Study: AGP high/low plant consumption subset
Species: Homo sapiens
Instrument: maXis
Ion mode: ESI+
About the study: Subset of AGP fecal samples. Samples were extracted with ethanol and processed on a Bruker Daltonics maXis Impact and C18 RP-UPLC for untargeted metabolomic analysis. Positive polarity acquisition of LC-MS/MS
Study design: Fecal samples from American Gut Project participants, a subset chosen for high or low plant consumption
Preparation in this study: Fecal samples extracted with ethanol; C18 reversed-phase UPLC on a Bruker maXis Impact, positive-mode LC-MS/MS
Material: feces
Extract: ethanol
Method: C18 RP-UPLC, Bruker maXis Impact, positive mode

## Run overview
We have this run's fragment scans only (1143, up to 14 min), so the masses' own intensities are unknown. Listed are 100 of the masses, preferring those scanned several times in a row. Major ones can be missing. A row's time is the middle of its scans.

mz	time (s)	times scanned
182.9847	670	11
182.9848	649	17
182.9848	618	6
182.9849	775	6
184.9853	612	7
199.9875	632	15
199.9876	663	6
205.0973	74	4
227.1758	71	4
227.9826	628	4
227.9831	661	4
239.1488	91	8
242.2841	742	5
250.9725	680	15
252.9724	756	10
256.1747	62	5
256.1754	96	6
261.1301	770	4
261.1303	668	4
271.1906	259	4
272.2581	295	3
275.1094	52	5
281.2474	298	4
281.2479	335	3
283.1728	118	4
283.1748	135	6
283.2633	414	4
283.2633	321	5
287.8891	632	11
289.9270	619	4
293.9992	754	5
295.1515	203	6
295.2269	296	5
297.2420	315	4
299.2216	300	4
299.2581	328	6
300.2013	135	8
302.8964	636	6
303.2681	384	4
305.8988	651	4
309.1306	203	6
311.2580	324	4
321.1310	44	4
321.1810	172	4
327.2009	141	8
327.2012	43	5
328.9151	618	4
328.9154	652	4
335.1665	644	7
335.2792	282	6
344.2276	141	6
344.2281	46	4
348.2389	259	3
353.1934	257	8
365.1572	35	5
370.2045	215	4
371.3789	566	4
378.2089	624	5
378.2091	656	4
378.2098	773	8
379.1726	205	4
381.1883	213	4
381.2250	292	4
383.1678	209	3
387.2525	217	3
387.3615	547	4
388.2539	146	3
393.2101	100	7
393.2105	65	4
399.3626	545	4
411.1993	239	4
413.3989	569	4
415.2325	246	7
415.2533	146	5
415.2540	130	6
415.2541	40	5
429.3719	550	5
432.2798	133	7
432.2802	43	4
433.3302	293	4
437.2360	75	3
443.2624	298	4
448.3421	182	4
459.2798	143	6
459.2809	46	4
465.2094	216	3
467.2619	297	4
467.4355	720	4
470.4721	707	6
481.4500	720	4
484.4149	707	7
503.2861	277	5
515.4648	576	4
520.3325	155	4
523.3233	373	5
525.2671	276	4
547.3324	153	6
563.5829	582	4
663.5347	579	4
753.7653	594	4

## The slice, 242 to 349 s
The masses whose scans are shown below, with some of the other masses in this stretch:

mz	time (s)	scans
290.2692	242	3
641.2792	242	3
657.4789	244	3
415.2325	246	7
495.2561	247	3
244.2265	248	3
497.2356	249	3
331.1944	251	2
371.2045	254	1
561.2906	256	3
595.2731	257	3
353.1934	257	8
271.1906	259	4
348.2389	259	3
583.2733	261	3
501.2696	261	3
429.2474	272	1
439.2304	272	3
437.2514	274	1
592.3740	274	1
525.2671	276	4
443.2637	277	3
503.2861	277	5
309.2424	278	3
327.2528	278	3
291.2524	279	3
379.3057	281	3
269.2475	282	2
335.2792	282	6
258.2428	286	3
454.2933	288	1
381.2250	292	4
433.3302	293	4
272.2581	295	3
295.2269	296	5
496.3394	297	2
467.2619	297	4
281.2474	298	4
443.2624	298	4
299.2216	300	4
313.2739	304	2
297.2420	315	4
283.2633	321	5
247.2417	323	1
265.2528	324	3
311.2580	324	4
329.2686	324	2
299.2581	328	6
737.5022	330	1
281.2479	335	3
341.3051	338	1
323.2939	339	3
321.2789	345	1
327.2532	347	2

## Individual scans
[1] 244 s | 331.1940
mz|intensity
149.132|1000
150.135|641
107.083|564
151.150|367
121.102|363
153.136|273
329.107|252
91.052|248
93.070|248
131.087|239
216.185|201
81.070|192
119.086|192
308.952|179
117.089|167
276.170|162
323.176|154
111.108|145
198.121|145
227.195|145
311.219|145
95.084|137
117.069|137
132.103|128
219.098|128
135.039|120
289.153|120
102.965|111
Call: By mass alone: 149.132 C11H17+, 117.069 C9H9+. No confident formula. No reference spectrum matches.

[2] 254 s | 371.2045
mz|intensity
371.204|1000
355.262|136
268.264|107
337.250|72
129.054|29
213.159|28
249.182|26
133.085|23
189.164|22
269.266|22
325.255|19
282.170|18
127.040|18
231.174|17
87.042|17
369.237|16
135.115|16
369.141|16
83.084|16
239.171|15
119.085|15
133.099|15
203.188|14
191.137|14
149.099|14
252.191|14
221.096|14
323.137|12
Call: By mass alone: 133.085 C6H13O3+, 129.054 C6H9O3+, 119.085 C9H11+. Often a marker: 133.085 (polyethylene glycol unit); isomers are possible. No confident formula. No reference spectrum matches.

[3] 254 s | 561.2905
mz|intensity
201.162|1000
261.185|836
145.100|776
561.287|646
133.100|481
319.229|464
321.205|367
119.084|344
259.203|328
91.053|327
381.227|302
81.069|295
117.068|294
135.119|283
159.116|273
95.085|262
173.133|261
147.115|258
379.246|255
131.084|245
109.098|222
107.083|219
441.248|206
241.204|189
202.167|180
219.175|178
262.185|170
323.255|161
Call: Losses from the precursor: C6H12O6 to 381.227. By mass alone: 159.116 C12H15+, 145.100 C11H13+, 95.085 C7H11+. No confident formula. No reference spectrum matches.

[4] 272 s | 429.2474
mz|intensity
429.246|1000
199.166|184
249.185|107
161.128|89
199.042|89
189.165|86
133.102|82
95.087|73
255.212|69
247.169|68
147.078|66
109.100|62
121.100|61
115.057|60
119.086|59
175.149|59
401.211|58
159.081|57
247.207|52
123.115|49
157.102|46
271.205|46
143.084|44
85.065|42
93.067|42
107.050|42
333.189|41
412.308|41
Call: Best ion formula, uncertain: C22H37O8+.

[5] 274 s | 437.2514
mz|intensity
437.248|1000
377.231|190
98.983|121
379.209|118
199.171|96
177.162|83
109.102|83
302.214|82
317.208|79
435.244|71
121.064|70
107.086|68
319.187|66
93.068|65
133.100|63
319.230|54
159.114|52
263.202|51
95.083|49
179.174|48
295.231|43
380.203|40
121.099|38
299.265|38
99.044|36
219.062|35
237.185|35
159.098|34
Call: Best ion formula, uncertain: C22H38NaO7+. The call may need more than this one scan.

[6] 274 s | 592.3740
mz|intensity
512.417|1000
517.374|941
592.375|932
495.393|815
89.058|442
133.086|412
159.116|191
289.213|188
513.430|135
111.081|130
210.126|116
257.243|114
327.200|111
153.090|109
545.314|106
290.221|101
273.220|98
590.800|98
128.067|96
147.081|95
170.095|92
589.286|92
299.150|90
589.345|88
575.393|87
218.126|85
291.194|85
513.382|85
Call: By mass alone: 159.116 C12H15+. No confident formula. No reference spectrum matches.

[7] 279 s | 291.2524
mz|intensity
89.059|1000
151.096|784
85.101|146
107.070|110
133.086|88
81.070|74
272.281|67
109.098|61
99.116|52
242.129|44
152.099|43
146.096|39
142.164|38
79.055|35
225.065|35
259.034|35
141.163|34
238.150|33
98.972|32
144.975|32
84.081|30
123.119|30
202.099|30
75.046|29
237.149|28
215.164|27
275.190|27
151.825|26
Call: C16H35O4+; most likely C16H34O4 as [M+H]+. No structure assigned. Estimated probability 0.94. Likely class: Organooxygen compounds.
Assigned peaks:
- 151.096: C6H15O4+ (loss of C10H20)
- 107.070: C4H11O3+ (loss of C12H24O)
- 99.116: C7H15+ (loss of C9H20O4)
- 85.101: C6H13+
- 81.070: C6H9+

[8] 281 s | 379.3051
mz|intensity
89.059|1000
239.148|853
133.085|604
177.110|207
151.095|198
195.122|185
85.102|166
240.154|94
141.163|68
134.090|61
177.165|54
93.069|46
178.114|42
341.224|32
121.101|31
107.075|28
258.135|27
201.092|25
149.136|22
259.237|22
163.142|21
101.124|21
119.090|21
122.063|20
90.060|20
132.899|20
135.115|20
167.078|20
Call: C20H43O6+; most likely C20H42O6 as [M+H]+. No structure assigned. Estimated probability 0.96. Likely class: Organooxygen compounds.
Ranked candidates for C20H42O6 [M+H]+:
- 0.43 2-[2-[2-[2-(2-decoxyethoxy)ethoxy]ethoxy]ethoxy]ethanol, CCCCCCCCCCOCCOCCOCCOCCOCCO
- 0.17 CCCCCCCCC(C)OCCOCCOCCOCCOCCO
- 0.04 CCCCCCC(C)CCOCCOCCOCCOCCOCCO
- 0.36 something else
Assigned peaks:
- 239.148: C10H23O6+ (loss of C10H20)
- 195.122: C8H19O5+ (loss of C12H24O)
- 141.163: C10H21+
- 133.085: C6H13O3+
- 93.069: C7H9+
- 89.059: C4H9O2+

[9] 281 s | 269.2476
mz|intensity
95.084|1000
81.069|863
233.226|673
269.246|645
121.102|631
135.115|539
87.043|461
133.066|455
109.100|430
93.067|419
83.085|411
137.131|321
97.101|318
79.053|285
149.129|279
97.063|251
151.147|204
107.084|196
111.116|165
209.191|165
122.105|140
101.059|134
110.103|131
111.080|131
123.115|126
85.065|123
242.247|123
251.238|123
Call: Ion formula C17H33O2+; adduct and structure open. This scan alone may not settle the call.

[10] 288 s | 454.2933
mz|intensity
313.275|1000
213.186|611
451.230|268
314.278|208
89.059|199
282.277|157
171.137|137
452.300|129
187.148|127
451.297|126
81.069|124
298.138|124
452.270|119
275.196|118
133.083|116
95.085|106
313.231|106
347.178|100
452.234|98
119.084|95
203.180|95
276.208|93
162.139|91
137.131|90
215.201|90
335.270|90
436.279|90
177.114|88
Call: Best ion formula, uncertain: C21H45NO7P+.

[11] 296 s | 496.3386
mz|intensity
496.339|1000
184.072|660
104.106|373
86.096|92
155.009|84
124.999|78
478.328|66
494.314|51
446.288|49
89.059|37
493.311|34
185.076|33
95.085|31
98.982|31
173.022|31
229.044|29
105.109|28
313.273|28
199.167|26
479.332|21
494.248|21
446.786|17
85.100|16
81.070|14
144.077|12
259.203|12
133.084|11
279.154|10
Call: Fragments are those of a lysophosphatidylcholine. Mass fits LPC 16:0, C24H50NO7P, as [M+H]+.
Assigned peaks:
- 496.339: precursor
- 478.328: C24H49NO6P+ (loss of H2O)
- 313.273: C19H37O3+ (loss of C5H14NO4P)
- 184.072: C5H15NO4P+
- 155.009: C3H8O5P+
- 124.999: C2H6O4P+
- 104.106: C5H14NO+
- 95.085: C7H11+
- 86.096: C5H12N+

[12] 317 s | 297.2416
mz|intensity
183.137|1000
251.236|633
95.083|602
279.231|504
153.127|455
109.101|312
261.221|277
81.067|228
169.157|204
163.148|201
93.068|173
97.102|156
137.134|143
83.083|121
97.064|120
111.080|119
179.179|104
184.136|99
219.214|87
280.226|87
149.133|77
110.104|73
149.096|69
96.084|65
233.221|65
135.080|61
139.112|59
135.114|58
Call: C18H33O3+; most likely C18H32O3 as [M+H]+. No structure assigned. Estimated probability 0.81.
Assigned peaks:
- 279.231: C18H31O2+ (loss of H2O)
- 251.236: C17H31O+ (loss of CH2O2)
- 183.137: C11H19O2+ (loss of C7H14O)
- 179.179: C13H23+ (loss of C5H10O3)
- 163.148: C12H19+ (loss of C6H14O3)
- 153.127: C10H17O+ (loss of C8H16O2)
- 149.096: C10H13O+
- 139.112: C9H15O+ (loss of C9H18O2)
- 135.080: C9H11O+
- 111.080: C7H11O+ (loss of C11H22O2)
- 109.101: C8H13+ (loss of C10H20O3)
- 97.064: C6H9O+

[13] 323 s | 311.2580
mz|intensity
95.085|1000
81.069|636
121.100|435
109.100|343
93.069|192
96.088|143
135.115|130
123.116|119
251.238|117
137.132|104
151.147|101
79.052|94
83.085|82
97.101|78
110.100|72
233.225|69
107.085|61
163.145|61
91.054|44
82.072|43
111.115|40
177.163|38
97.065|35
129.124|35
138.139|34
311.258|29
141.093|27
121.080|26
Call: Ion formula C19H35O3+; adduct and structure open. Estimated probability 1.00. Likely class: Fatty Acyls.
Assigned peaks:
- 311.258: precursor
- 233.225: C17H29+ (loss of C2H6O3)
- 151.147: C11H19+ (loss of C8H16O3)
- 137.132: C10H17+ (loss of C9H18O3)
- 123.116: C9H15+ (loss of C10H20O3)
- 121.100: C9H13+ (loss of C10H22O3)
- 109.100: C8H13+
- 107.085: C8H11+
- 97.101: C7H13+
- 95.085: C7H11+
- 93.069: C7H9+
- 91.054: C7H7+
- 83.085: C6H11+
- 81.069: C6H9+

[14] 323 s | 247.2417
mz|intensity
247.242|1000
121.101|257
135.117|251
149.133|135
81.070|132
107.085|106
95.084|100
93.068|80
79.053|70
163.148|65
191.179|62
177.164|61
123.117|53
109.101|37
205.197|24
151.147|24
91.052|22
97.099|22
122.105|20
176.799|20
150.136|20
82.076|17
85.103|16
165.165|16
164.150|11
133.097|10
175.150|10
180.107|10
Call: Ion formula C18H31+; adduct and structure open. Estimated probability 1.00.
Assigned peaks:
- 247.242: precursor
- 191.179: C14H23+ (loss of C4H8)
- 177.164: C13H21+ (loss of C5H10)
- 151.147: C11H19+ (loss of C7H12)
- 123.117: C9H15+ (loss of C9H16)
- 121.101: C9H13+ (loss of C9H18)
- 109.101: C8H13+ (loss of C10H18)
- 107.085: C8H11+ (loss of C10H20)
- 95.084: C7H11+ (loss of C11H20)
- 81.070: C6H9+ (loss of C12H22)
- 79.053: C6H7+ (loss of C12H24)

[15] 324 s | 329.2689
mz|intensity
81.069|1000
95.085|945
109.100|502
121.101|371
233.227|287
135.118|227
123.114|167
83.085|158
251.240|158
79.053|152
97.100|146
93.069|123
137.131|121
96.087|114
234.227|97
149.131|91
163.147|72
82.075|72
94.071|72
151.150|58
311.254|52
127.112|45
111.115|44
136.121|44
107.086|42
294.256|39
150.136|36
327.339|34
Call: [M+H]+ of C19H36O4; a weak lead is Avocadene 1-acetate, C=CCCCCCCCCCCCC(O)CC(O)COC(C)=O or something close to it. Estimated probability 0.66. Likely class: Fatty Acyls.
Assigned peaks:
- 163.147: C12H19+
- 137.131: C10H17+ (loss of C9H20O4)
- 127.112: C8H15O+
- 121.101: C9H13+
- 111.115: C8H15+
- 109.100: C8H13+
- 107.086: C8H11+
- 97.100: C7H13+
- 95.085: C7H11+
- 93.069: C7H9+
- 83.085: C6H11+
- 81.069: C6H9+

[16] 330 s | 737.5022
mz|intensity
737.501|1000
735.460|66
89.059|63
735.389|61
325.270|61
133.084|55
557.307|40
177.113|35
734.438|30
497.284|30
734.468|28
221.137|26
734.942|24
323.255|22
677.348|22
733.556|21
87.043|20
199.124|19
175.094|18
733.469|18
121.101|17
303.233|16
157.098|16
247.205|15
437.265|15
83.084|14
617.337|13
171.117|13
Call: By mass alone: 121.101 C9H13+, 89.059 C4H9O2+. Often a marker: 89.059 (polyethylene glycol unit); isomers are possible. No confident formula. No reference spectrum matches.

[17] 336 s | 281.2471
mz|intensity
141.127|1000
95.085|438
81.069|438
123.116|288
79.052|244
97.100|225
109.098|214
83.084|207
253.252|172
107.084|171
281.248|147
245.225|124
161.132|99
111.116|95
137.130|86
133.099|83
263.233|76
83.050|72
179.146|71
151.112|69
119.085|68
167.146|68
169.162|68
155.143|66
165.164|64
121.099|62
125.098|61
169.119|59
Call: Ion formula C18H33O2+; adduct and structure open. Estimated probability 1.00.
Assigned peaks:
- 281.248: precursor
- 253.252: C17H33O+ (loss of CO)
- 245.225: C18H29+ (loss of 2 H2O)
- 165.164: C12H21+ (loss of C6H12O2)
- 155.143: C10H19O+ (loss of C8H14O)
- 151.112: C10H15O+ (loss of C8H18O)
- 141.127: C9H17O+ (loss of C9H16O)
- 123.116: C9H15+ (loss of C9H18O2)
- 119.085: C9H11+
- 111.116: C8H15+ (loss of C10H18O2)
- 107.084: C8H11+ (loss of C10H22O2)
- 97.100: C7H13+ (loss of C11H20O2)
- 95.085: C7H11+ (loss of C11H22O2)
- 83.084: C6H11+ (loss of C12H22O2)
- 83.050: C5H7O+ (loss of C13H26O)
- 81.069: C6H9+

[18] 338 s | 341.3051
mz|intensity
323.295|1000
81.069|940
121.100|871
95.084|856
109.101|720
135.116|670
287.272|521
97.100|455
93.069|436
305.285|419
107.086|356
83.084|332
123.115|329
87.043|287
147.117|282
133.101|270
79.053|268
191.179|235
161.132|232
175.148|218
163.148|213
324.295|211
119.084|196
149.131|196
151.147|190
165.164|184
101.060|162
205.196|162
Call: C21H41O3+; most likely C21H40O3 as [M+H]+. No structure assigned. Estimated probability 0.98.
Ranked candidates for C21H40O3 [M+H]+:
- 0.27 henicosa-12,15-diene-1,2,4-triol, CCCCCC=CCC=CCCCCCCCC(O)CC(O)CO
- 0.05 henicosa-12,15-diene-1,2,3-triol, CCCCCC=CCC=CCCCCCCCCC(O)C(O)CO
- 0.68 something else
Assigned peaks:
- 287.272: C21H35+ (loss of 3 H2O)
- 165.164: C12H21+ (loss of C9H20O3)
- 163.148: C12H19+
- 161.132: C12H17+
- 151.147: C11H19+ (loss of C10H22O3)
- 149.131: C11H17+
- 147.117: C11H15+
- 135.116: C10H15+
- 133.101: C10H13+
- 121.100: C9H13+
- 119.084: C9H11+
- 109.101: C8H13+
- 107.086: C8H11+
- 101.060: C5H9O2+
- 97.100: C7H13+
- 95.084: C7H11+
- 93.069: C7H9+
- 87.043: C4H7O2+
- 83.084: C6H11+
- 81.069: C6H9+

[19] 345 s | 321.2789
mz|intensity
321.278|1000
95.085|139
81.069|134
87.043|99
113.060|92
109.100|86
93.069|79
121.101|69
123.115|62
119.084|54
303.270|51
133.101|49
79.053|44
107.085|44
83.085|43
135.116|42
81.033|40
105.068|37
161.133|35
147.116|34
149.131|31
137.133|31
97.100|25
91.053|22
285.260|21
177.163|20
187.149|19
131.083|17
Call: Ion formula C21H37O2+; adduct and structure open. Estimated probability 1.00.
Assigned peaks:
- 321.278: precursor
- 177.163: C13H21+ (loss of C8H16O2)
- 161.133: C12H17+ (loss of C9H20O2)
- 149.131: C11H17+ (loss of C10H20O2)
- 147.116: C11H15+ (loss of C10H22O2)
- 137.133: C10H17+ (loss of C11H20O2)
- 135.116: C10H15+ (loss of C11H22O2)
- 133.101: C10H13+ (loss of C11H24O2)
- 123.115: C9H15+ (loss of C12H22O2)
- 121.101: C9H13+
- 119.084: C9H11+
- 113.060: C6H9O2+
- 109.100: C8H13+
- 107.085: C8H11+
- 97.100: C7H13+
- 95.085: C7H11+
- 93.069: C7H9+
- 91.053: C7H7+
- 87.043: C4H7O2+
- 83.085: C6H11+
- 81.069: C6H9+
- 81.033: C5H5O+

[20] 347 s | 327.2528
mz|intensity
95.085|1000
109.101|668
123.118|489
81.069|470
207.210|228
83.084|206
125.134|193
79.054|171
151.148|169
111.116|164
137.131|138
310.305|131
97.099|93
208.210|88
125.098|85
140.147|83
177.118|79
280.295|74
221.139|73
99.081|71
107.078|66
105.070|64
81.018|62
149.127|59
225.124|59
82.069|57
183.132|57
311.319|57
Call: Ion formula C19H35O4+; adduct and structure open. Estimated probability 0.99.
Assigned peaks:
- 207.210: C15H27+ (loss of C4H8O4)
- 151.148: C11H19+ (loss of C8H16O4)
- 137.131: C10H17+ (loss of C9H18O4)
- 111.116: C8H15+
- 109.101: C8H13+
- 105.070: C8H9+
- 99.081: C6H11O+
- 95.085: C7H11+
- 81.069: C6H9+
- 79.054: C6H7+

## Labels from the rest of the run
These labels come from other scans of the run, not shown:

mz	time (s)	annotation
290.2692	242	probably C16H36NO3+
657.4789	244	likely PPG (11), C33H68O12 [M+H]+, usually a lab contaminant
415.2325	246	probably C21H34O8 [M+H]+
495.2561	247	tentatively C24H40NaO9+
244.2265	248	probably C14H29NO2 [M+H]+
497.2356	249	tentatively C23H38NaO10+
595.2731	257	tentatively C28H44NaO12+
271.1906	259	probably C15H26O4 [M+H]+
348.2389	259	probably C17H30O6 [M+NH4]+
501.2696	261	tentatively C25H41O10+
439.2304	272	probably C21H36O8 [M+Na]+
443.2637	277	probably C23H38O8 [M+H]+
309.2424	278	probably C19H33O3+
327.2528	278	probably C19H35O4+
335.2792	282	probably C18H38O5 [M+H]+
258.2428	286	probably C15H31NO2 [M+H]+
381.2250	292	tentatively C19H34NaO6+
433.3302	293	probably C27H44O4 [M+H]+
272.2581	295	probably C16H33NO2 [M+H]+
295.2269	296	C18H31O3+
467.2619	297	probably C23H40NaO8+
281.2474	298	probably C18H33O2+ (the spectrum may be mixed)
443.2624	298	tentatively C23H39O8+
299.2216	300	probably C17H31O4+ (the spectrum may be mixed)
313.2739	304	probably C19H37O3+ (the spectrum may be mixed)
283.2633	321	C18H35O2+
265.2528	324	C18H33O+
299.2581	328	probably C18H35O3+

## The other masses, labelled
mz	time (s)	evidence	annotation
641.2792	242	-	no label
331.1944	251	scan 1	no label
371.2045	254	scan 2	no label
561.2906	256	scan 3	no label
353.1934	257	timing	probably [M+Na]+ of the molecule that gives 348.2389 (C17H30O6)
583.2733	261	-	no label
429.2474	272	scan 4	tentatively C22H37O8+
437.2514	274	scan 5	tentatively C22H38NaO7+
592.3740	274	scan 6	no label
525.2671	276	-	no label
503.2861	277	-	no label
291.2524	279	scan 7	probably C16H34O4 [M+H]+
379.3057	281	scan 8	probably C20H42O6 [M+H]+
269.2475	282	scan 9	probably C17H33O2+
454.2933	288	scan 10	tentatively C21H45NO7P+
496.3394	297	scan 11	LPC 16:0, C24H50NO7P [M+H]+
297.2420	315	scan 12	probably C18H32O3 [M+H]+
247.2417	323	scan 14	C18H31+
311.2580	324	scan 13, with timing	probably [M+H-H2O]+ of the molecule that gives 329.2686 (tentatively Avocadene 1-acetate or an isomer)
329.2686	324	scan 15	tentatively Avocadene 1-acetate or an isomer, C19H36O4 [M+H]+
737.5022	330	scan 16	no label
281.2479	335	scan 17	C18H33O2+
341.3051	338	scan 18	probably C21H40O3 [M+H]+
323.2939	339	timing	probably [M+H-H2O]+ of the molecule that gives 341.3051 (C21H40O3)
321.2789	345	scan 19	C21H37O2+
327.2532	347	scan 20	C19H35O4+

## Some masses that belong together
- At 259 s, 2 masses probably come from one molecule, C17H30O6: 348.2389 [M+NH4]+ and 353.1934 [M+Na]+.
- At 324 s, 2 masses probably come from one molecule, tentatively Avocadene 1-acetate or an isomer (C19H36O4): 329.2686 [M+H]+ and 311.2580 [M+H-H2O]+.
- At 338 s, 2 masses probably come from one molecule, C21H40O3: 341.3051 [M+H]+ and 323.2939 [M+H-H2O]+.